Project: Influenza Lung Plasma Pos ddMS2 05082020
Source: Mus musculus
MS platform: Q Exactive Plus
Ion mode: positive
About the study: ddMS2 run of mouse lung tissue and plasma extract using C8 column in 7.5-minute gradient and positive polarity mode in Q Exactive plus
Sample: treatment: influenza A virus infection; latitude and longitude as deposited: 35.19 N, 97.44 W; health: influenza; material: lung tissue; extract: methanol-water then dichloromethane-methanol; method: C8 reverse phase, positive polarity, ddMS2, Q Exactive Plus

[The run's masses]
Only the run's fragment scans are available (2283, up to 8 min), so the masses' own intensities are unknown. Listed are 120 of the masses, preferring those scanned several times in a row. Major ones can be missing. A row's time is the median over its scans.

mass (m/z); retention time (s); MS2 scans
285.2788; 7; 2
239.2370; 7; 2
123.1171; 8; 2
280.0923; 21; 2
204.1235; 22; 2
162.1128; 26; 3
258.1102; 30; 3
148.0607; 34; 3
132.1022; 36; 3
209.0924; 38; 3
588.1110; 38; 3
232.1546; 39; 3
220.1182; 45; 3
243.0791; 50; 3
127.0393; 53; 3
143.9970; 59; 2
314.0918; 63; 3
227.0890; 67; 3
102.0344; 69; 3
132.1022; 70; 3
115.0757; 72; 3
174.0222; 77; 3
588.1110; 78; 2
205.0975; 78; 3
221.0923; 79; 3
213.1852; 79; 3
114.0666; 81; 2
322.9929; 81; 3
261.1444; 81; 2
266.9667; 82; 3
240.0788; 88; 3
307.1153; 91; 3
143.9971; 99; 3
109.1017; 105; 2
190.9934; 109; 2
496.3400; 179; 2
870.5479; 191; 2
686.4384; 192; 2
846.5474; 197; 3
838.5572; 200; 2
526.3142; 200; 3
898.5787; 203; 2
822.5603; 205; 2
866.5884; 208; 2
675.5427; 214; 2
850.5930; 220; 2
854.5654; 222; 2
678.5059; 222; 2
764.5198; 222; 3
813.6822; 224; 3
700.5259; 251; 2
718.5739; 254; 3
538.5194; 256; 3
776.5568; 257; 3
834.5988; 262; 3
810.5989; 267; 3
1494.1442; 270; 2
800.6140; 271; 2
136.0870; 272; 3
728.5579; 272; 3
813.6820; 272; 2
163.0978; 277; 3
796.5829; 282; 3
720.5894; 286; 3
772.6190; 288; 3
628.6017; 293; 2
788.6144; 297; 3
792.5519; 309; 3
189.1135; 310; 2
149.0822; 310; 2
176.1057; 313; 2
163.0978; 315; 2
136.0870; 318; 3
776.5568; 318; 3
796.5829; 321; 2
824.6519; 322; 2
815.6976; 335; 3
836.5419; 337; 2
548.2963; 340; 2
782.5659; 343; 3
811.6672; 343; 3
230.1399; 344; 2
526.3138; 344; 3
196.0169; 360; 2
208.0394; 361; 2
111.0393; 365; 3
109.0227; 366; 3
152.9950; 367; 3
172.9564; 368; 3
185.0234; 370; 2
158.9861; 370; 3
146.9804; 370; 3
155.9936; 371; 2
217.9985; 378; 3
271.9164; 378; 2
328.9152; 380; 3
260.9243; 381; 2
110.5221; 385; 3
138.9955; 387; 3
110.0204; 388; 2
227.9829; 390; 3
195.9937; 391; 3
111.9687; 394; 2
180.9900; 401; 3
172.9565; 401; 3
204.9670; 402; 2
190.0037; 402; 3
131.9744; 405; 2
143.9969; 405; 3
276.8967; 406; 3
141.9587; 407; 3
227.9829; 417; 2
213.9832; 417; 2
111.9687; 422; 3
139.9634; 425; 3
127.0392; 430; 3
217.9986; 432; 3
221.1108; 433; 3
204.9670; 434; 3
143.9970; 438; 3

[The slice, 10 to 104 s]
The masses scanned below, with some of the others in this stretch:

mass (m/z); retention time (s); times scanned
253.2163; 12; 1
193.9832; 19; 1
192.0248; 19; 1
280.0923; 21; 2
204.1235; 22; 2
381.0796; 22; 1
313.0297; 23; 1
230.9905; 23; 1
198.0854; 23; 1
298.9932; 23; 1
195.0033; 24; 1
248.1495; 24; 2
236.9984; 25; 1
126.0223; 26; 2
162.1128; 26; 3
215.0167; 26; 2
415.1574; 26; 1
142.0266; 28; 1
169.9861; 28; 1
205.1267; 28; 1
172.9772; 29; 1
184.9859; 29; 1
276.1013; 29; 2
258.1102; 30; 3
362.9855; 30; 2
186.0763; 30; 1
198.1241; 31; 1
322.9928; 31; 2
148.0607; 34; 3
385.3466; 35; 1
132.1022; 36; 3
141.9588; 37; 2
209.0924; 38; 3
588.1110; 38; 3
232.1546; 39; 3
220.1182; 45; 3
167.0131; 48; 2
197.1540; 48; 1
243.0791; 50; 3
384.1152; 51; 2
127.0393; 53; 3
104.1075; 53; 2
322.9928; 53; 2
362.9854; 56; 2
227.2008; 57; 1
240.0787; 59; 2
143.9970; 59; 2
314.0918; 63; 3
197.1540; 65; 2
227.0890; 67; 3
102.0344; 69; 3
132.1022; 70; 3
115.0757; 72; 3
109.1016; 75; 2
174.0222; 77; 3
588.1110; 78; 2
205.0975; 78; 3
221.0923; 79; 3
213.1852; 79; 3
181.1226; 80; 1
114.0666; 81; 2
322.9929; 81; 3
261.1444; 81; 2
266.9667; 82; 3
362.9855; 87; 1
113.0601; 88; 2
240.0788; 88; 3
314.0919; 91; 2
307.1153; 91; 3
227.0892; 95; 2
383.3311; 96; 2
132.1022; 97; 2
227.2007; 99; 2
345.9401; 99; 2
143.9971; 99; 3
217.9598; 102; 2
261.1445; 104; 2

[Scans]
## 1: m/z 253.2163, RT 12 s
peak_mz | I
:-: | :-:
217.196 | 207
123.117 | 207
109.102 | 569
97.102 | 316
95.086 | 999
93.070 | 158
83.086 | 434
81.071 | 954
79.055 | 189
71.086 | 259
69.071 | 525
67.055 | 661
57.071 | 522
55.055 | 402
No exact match. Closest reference: FA 18:1 ([M+H]+ 283.2632), shifted by -30.0470 (-C2H6). 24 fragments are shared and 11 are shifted. So [M+H]+ of C16H28O2. The link is tentative.
Annotated peaks:
- 217.196 C16H25+ (2 H2O lost)
- 123.117 C9H15+ (C7H14O2 lost)
- 109.102 C8H13+ (C8H16O2 lost)
- 97.102 C7H13+ (C9H16O2 lost)
- 95.086 C7H11+ (C9H18O2 lost)
- 93.070 C7H9+ (C9H20O2 lost)
- 83.086 C6H11+ (C10H18O2 lost)
- 81.071 C6H9+ (C10H20O2 lost)
- 79.055 C6H7+ (C10H22O2 lost)
- 71.086 C5H11+ (C11H18O2 lost)
- 69.071 C5H9+ (C11H20O2 lost)
- 67.055 C5H7+ (C11H22O2 lost)
- 57.071 C4H9+ (C12H20O2 lost)
- 55.055 C4H7+ (C12H22O2 lost)

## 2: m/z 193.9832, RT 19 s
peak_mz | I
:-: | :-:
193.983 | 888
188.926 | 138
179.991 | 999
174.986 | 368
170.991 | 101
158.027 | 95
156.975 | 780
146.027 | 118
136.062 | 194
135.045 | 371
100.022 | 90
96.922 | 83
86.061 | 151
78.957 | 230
Unknown.

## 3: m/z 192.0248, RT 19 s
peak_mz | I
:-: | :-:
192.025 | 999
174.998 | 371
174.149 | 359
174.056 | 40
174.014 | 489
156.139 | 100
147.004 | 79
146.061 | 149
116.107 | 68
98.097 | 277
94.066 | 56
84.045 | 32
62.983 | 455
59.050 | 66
Mass differences fit NH3 to 174.998, H2O to 174.014, CH3NO to 147.004, C5H7NO3 to 62.983.

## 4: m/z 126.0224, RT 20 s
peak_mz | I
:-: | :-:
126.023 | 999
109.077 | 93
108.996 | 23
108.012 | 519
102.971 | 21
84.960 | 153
Taurine, NCCS(=O)(=O)O; C2H7NO3S, [M+H]+. No standard was run. Class: Organic sulfonic acids and derivatives.
Annotated peaks:
- 126.023 C2H8NO3S+ precursor
- 108.996 C2H5O3S+ (NH3 lost)
- 108.012 C2H6NO2S+ (H2O lost)
Structure candidates for C2H7NO3S [M+H]+, most likely first:
- Taurine, NCCS(=O)(=O)O 0.97
- none of these 0.03

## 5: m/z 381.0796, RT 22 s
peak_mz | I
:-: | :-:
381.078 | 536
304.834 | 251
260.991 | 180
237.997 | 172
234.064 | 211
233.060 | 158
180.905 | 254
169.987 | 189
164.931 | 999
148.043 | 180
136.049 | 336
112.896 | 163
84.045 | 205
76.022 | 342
Likely iron adduct ion: FeC15H23N3O3S+.

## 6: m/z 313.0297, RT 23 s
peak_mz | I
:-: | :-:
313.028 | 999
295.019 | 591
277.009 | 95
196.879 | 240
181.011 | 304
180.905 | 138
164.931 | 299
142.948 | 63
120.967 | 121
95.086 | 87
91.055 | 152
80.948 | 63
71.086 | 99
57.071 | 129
By mass alone: 95.086 C7H11+, 91.055 C7H7+, 71.086 C5H11+, 57.071 C4H9+. Often a marker: 91.055 (benzyl or tropylium); isomers are possible. Candidate ion formulas, none certain: C11H14BrN4O2+ 0.19.

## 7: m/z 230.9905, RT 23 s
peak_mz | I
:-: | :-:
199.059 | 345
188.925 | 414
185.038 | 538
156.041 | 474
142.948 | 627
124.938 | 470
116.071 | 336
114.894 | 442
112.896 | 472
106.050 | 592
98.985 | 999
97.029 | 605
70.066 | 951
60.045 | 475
Unassigned.

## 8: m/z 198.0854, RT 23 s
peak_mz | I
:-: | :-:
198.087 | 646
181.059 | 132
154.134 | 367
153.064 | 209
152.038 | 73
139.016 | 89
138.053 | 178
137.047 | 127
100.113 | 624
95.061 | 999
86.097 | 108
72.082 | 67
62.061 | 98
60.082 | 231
[M+Na]+ of C6H13N3O3, probably Citrulline, NC(=O)NCCCC(N)C(=O)O. Class: Carboxylic acids and derivatives.
Annotated peaks:
- 198.087 C6H13N3NaO3+ precursor
- 181.059 C6H10N2NaO3+ (NH3 lost)
- 153.064 C5H10N2NaO2+ (CH3NO lost)
- 138.053 C5H9NNaO2+ (CH4N2O lost)
- 95.061 C5H7N2+
- 86.097 C5H12N+ (CHN2NaO3 lost)
- 72.082 C4H10N+ (C2H3N2NaO3 lost)
- 62.061 C2H8NO+ (C4H5N2NaO2 lost)
- 60.082 C3H10N+ (C3H3N2NaO3 lost)
Structure candidates for C6H13N3O3 [M+Na]+, most likely first:
- Citrulline, NC(=O)NCCCC(N)C(=O)O 0.82
- none of these 0.18

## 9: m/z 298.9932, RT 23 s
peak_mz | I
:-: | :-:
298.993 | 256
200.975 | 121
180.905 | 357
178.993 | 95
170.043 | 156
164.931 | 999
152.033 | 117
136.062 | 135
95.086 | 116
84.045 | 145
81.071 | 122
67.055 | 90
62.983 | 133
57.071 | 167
Likely iron adduct ion: FeC13H11N2OS+.

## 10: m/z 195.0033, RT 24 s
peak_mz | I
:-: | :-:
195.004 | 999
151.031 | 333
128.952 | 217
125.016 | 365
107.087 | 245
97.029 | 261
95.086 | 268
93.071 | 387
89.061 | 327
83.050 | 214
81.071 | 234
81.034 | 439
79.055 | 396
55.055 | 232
Not annotated.

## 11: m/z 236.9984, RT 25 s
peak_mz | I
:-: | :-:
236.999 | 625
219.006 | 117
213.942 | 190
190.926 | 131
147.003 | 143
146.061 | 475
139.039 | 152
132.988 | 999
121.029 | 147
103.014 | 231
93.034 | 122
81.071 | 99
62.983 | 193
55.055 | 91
Not annotated.

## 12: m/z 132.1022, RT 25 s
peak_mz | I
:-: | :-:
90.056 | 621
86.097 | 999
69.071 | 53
Tentatively Leucine, CC(C)CC(N)C(=O)O or a related isomer (C6H13NO2, [M+H]+). Class: Carboxylic acids and derivatives.
Annotated peaks:
- 90.056 C3H8NO2+ (C3H6 lost)
- 86.097 C5H12N+ (CH2O2 lost)
- 69.071 C5H9+ (CH5NO2 lost)

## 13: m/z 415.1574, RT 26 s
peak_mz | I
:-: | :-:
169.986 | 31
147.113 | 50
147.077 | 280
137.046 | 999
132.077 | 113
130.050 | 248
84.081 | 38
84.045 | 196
Candidate ion formulas, none certain: C15H23N6O8+ 0.52. The first would be C15H22N6O8 as [M+H]+. Under C15H23N6O8+: assigned ions: 147.113 C6H15N2O2+, 147.077 C5H11N2O3+, 132.077 C4H10N3O2+, 130.050 C5H8NO3+, 84.045 C4H6NO+.

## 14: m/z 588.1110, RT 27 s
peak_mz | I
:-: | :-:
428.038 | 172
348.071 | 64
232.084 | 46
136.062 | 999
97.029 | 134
[M+H]+ of C17H27N5O14P2; probably CCOC1OC(COP(=O)(O)OP(=O)(O)OCC2OC(n3cnc4c(N)ncnc43)C(O)C2O)C(O)C1O or a near isomer. Class: Purine nucleotides.
Annotated peaks:
- 136.062 C5H6N5+
- 97.029 C5H5O2+

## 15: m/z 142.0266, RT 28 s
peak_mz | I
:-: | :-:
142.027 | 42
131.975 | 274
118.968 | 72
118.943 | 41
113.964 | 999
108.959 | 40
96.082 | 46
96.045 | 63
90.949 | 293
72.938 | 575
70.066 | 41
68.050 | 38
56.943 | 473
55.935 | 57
Reads as inorganic or metal-containing ion.

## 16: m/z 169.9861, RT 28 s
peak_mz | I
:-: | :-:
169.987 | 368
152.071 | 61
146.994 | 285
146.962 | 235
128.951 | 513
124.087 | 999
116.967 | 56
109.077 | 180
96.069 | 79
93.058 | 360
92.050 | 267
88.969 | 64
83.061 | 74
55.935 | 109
Elutes with scan 4, and the two masses fit one molecule, C2H7NO3S, as [M+H]+ there and [M+2Na-H]+ here. Without that clue: Not annotated.

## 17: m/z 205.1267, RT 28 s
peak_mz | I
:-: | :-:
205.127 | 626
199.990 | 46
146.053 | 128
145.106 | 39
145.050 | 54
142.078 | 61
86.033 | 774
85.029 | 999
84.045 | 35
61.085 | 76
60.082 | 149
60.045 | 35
The ion is C9H18NO4+. Class: Carboxylic acids and derivatives. The selected precursor is its M+1 isotope peak.

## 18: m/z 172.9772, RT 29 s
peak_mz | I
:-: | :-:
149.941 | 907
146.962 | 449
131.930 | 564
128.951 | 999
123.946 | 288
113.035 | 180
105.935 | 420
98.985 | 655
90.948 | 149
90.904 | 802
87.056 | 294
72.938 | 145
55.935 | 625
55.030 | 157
Reads as inorganic or metal-containing ion.

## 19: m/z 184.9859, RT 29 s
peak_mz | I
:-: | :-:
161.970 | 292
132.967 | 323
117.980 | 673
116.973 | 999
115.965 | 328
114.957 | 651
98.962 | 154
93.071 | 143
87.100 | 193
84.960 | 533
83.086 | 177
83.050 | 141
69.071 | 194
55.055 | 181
Reads as inorganic or metal-containing ion.

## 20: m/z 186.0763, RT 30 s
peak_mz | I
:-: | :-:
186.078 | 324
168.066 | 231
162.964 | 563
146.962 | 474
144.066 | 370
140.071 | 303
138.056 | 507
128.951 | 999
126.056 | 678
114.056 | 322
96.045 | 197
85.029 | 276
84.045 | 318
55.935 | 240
Tentative composition C8H12NO4+.
Annotated peaks:
- 186.078 C8H12NO4+ precursor
- 168.066 C8H10NO3+ (H2O lost)
- 144.066 C6H10NO3+ (C2H2O lost)
- 140.071 C7H10NO2+ (CH2O2 lost)
- 138.056 C7H8NO2+ (CH4O2 lost)
- 126.056 C6H8NO2+ (C2H4O2 lost)
- 114.056 C5H8NO2+ (C3H4O2 lost)
- 96.045 C5H6NO+ (C3H6O3 lost)
- 85.029 C4H5O2+ (C4H7NO2 lost)
- 84.045 C4H6NO+ (C4H6O3 lost)

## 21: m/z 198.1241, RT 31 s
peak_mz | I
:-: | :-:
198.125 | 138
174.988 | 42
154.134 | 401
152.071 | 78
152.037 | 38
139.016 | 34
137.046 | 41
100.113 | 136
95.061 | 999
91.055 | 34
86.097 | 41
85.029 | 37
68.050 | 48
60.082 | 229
[M+H]+ of C9H15N3O2; best candidate, uncertain: Hercynine, C[N+](C)(C)C(Cc1cnc[nH]1)C(=O)[O-]. Class: Carboxylic acids and derivatives.
Annotated peaks:
- 198.125 C9H16N3O2+ precursor
- 154.134 C8H16N3+ (CO2 lost)
- 152.071 C8H10NO2+ (CH6N2 lost)
- 100.113 C6H14N+ (C3H2N2O2 lost)
- 95.061 C5H7N2+ (C4H9NO2 lost)
- 86.097 C5H12N+ (C4H4N2O2 lost)
- 68.050 C4H6N+ (C5H10N2O2 lost)
- 60.082 C3H10N+ (C6H6N2O2 lost)
Structure candidates for C9H15N3O2 [M+H]+, most likely first:
- Hercynine, C[N+](C)(C)C(Cc1cnc[nH]1)C(=O)[O-] 0.67
- none of these 0.33

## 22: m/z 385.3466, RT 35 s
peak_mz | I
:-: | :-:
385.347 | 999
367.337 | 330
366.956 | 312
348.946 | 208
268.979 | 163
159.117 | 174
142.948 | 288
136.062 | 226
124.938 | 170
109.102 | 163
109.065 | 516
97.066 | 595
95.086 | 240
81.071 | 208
The ion is best explained as C27H45O+.
Annotated peaks:
- 385.347 C27H45O+ precursor
- 367.337 C27H43+ (H2O lost)
- 159.117 C12H15+
- 109.102 C8H13+
- 109.065 C7H9O+
- 97.066 C6H9O+
- 95.086 C7H11+
- 81.071 C6H9+

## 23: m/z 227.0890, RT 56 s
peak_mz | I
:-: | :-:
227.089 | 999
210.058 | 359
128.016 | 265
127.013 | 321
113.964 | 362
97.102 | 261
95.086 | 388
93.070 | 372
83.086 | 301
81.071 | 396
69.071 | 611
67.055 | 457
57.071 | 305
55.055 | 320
By mass alone: 97.102 C7H13+, 95.086 C7H11+, 83.086 C6H11+, 81.071 C6H9+, 69.071 C5H9+, 67.055 C5H7+, 57.071 C4H9+, 55.055 C4H7+.

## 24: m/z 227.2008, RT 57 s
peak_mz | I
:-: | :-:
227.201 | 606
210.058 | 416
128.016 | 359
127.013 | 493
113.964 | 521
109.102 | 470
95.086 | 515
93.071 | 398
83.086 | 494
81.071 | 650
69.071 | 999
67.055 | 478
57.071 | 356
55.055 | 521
The ion is C14H27O2+. Class: Fatty Acyls.
Annotated peaks:
- 227.201 C14H27O2+ precursor
- 109.102 C8H13+ (C6H14O2 lost)
- 95.086 C7H11+ (C7H16O2 lost)
- 93.071 C7H9+
- 83.086 C6H11+ (C8H16O2 lost)
- 81.071 C6H9+ (C8H18O2 lost)
- 69.071 C5H9+ (C9H18O2 lost)
- 67.055 C5H7+ (C9H20O2 lost)
- 57.071 C4H9+ (C10H18O2 lost)
- 55.055 C4H7+ (C10H20O2 lost)

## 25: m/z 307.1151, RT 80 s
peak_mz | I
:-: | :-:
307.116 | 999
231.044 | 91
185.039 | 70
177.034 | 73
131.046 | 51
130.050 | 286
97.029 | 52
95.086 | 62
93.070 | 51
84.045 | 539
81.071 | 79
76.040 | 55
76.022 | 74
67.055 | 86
By mass alone: 130.050 C5H8NO3+, 97.029 C5H5O2+, 95.086 C7H11+, 93.070 C7H9+, 84.045 C4H6NO+, 81.071 C6H9+, 76.040 C2H6NO2+, 67.055 C5H7+. Often a marker: 84.045 (glutamate or glutamine fragment); isomers are possible.

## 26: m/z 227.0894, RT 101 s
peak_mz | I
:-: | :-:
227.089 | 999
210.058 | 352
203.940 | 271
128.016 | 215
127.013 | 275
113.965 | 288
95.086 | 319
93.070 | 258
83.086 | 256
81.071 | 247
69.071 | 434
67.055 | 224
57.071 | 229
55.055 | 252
Tentative composition C9H16NaO5+. This spectrum alone may not be enough to confirm it.
Annotated peaks:
- 227.089 C9H16NaO5+ precursor
- 95.086 C7H11+ (C2H5NaO5 lost)
- 93.070 C7H9+
- 83.086 C6H11+ (C3H5NaO5 lost)
- 81.071 C6H9+ (C3H7NaO5 lost)
- 69.071 C5H9+ (C4H7NaO5 lost)
- 67.055 C5H7+ (C4H9NaO5 lost)
- 57.071 C4H9+ (C5H7NaO5 lost)
- 55.055 C4H7+ (C5H9NaO5 lost)

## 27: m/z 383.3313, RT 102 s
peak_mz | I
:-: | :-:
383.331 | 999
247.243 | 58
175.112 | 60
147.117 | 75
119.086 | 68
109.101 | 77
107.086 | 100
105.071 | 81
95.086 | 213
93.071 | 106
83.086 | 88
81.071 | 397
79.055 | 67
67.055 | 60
The ion is C27H43O+. Class: Steroids and steroid derivatives.
Annotated peaks:
- 383.331 C27H43O+ precursor
- 247.243 C18H31+ (C9H12O lost)
- 175.112 C12H15O+
- 147.117 C11H15+
- 119.086 C9H11+
- 109.101 C8H13+
- 107.086 C8H11+
- 105.071 C8H9+
- 95.086 C7H11+
- 93.071 C7H9+
- 83.086 C6H11+
- 81.071 C6H9+
- 79.055 C6H7+
- 67.055 C5H7+

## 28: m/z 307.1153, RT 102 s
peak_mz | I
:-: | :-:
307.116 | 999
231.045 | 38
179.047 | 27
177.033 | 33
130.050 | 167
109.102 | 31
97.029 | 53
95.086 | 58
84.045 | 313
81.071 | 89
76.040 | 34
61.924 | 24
By mass alone: 130.050 C5H8NO3+, 109.102 C8H13+, 97.029 C5H5O2+, 95.086 C7H11+, 84.045 C4H6NO+, 81.071 C6H9+, 76.040 C2H6NO2+. Often a marker: 84.045 (glutamate or glutamine fragment); isomers are possible.

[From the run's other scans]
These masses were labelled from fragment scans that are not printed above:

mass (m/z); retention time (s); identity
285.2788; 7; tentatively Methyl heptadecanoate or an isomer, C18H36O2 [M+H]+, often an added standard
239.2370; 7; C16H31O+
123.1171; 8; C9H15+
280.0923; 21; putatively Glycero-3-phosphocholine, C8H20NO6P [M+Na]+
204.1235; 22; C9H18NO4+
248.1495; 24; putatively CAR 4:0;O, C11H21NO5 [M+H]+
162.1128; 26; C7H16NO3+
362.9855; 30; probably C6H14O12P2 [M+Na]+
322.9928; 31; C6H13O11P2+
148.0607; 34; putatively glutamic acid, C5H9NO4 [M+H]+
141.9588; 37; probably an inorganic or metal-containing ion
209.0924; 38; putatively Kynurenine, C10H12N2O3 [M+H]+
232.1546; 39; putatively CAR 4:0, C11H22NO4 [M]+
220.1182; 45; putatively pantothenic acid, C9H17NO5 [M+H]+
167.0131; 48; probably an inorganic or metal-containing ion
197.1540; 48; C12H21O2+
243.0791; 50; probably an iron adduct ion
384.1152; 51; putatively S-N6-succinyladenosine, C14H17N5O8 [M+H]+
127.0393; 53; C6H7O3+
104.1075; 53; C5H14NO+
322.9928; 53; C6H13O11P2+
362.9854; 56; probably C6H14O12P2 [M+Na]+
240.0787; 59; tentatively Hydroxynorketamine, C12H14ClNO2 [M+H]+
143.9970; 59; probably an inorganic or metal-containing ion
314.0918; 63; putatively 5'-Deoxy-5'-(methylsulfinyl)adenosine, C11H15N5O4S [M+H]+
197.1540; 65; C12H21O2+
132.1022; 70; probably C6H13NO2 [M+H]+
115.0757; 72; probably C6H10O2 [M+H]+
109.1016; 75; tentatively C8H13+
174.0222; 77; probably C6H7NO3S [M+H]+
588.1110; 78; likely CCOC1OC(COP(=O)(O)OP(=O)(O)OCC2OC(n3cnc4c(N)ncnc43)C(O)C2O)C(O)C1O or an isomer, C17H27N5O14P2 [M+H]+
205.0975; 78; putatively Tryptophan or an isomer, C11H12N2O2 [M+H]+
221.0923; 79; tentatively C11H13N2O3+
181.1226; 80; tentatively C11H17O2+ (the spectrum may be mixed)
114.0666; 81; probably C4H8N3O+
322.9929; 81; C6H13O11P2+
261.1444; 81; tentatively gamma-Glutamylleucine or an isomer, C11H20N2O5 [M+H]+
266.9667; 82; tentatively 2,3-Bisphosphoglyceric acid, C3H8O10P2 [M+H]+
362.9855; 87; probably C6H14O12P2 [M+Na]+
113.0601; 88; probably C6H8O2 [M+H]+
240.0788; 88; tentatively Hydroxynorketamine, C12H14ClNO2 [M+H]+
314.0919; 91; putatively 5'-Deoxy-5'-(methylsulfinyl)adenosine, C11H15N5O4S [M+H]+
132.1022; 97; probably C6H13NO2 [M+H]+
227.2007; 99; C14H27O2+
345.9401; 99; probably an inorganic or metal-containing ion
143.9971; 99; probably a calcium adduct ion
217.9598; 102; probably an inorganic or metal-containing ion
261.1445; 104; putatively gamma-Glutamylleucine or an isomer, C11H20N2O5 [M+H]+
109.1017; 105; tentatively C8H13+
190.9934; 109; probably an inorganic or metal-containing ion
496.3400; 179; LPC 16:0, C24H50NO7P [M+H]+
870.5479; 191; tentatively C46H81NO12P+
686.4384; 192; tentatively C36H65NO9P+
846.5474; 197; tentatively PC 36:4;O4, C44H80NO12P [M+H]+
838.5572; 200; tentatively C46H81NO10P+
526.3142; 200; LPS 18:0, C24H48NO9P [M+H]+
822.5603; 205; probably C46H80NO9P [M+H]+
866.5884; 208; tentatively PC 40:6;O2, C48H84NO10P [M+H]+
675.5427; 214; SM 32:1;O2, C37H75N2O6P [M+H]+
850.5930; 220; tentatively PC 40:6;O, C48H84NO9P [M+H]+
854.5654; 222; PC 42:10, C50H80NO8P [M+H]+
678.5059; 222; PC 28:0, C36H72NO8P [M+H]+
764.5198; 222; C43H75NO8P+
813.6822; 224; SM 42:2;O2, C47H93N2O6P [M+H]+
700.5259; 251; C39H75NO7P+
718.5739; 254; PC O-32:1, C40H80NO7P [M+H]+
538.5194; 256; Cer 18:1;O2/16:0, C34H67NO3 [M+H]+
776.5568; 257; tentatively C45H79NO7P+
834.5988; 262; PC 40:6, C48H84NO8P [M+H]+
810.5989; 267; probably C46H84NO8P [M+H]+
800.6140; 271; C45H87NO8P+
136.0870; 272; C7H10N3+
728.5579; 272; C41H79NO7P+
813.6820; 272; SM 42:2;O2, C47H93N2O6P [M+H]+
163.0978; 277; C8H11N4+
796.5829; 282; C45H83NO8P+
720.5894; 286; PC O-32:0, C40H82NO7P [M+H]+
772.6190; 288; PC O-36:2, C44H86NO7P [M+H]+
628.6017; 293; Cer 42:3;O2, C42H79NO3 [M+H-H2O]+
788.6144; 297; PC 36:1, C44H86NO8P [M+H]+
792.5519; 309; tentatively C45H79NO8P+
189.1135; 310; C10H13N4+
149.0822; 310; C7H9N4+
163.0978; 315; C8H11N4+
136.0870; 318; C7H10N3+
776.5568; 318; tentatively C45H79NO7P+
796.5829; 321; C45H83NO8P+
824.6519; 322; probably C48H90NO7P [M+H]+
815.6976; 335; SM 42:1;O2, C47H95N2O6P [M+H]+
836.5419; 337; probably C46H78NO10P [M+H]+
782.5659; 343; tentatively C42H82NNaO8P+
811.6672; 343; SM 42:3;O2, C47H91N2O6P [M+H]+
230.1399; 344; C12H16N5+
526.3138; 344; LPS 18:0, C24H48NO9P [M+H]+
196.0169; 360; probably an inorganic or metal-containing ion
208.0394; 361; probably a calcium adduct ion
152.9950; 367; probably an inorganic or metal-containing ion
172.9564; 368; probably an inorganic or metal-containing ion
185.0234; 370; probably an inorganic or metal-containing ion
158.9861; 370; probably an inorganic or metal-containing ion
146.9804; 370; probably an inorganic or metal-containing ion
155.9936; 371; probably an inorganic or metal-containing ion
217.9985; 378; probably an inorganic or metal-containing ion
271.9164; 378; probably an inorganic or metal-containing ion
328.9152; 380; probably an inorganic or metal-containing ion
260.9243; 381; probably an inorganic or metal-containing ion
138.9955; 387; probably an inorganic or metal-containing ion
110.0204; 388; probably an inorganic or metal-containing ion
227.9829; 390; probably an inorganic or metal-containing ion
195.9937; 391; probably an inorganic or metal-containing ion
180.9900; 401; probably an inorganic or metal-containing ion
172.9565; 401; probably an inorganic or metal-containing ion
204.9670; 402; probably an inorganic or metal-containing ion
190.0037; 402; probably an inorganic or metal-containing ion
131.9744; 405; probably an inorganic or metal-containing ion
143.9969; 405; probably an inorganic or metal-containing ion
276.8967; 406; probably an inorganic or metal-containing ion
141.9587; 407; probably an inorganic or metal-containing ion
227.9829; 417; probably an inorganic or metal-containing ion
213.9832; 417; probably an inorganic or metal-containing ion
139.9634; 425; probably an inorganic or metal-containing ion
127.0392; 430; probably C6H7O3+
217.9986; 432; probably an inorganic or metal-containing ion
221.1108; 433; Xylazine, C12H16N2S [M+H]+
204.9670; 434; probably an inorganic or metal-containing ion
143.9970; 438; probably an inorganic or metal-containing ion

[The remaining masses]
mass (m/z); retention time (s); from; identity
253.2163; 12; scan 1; probably C16H28O2 [M+H]+
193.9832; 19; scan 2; not assigned
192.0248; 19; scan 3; not assigned
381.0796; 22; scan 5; probably an iron adduct ion
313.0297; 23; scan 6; not assigned
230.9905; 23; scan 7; not assigned
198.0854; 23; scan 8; likely Citrulline, C6H13N3O3 [M+Na]+
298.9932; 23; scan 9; probably an iron adduct ion
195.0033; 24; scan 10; not assigned
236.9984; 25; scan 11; not assigned
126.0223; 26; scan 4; Taurine, C2H7NO3S [M+H]+
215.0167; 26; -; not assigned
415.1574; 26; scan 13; not assigned
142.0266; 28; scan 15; probably an inorganic or metal-containing ion
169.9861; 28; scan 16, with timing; probably [M+2Na-H]+ of the molecule that gives 126.0223 (Taurine)
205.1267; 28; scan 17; perhaps an isotope peak of C9H18NO4+
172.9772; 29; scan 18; probably an inorganic or metal-containing ion
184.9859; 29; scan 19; probably an inorganic or metal-containing ion
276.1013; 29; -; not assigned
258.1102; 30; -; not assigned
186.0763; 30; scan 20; tentatively C8H12NO4+
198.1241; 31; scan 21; tentatively Hercynine, C9H15N3O2 [M+H]+
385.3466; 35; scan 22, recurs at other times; C27H45O+ (perhaps background, or a peak's tail)
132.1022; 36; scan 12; tentatively Leucine or an isomer, C6H13NO2 [M+H]+
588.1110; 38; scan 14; likely CCOC1OC(COP(=O)(O)OP(=O)(O)OCC2OC(n3cnc4c(N)ncnc43)C(O)C2O)C(O)C1O or an isomer, C17H27N5O14P2 [M+H]+
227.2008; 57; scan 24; C14H27O2+
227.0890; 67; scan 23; not assigned
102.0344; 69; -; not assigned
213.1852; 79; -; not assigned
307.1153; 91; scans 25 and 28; not assigned
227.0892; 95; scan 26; tentatively C9H16NaO5+
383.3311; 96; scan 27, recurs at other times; C27H43O+ (perhaps background, or a peak's tail)
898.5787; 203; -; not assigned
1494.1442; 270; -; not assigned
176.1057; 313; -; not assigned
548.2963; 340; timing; probably [M+Na]+ of the molecule that gives 526.3138 (LPS 18:0)
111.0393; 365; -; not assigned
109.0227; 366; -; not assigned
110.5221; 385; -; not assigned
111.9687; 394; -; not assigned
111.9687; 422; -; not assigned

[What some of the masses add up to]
- At 26 s, 2 masses probably come from one molecule, Taurine (C2H7NO3S): 126.0223 [M+H]+ and 169.9861 [M+2Na-H]+.
- At 344 s, 2 masses probably come from one molecule, LPS 18:0 (C24H48NO9P): 526.3138 [M+H]+ and 548.2963 [M+Na]+.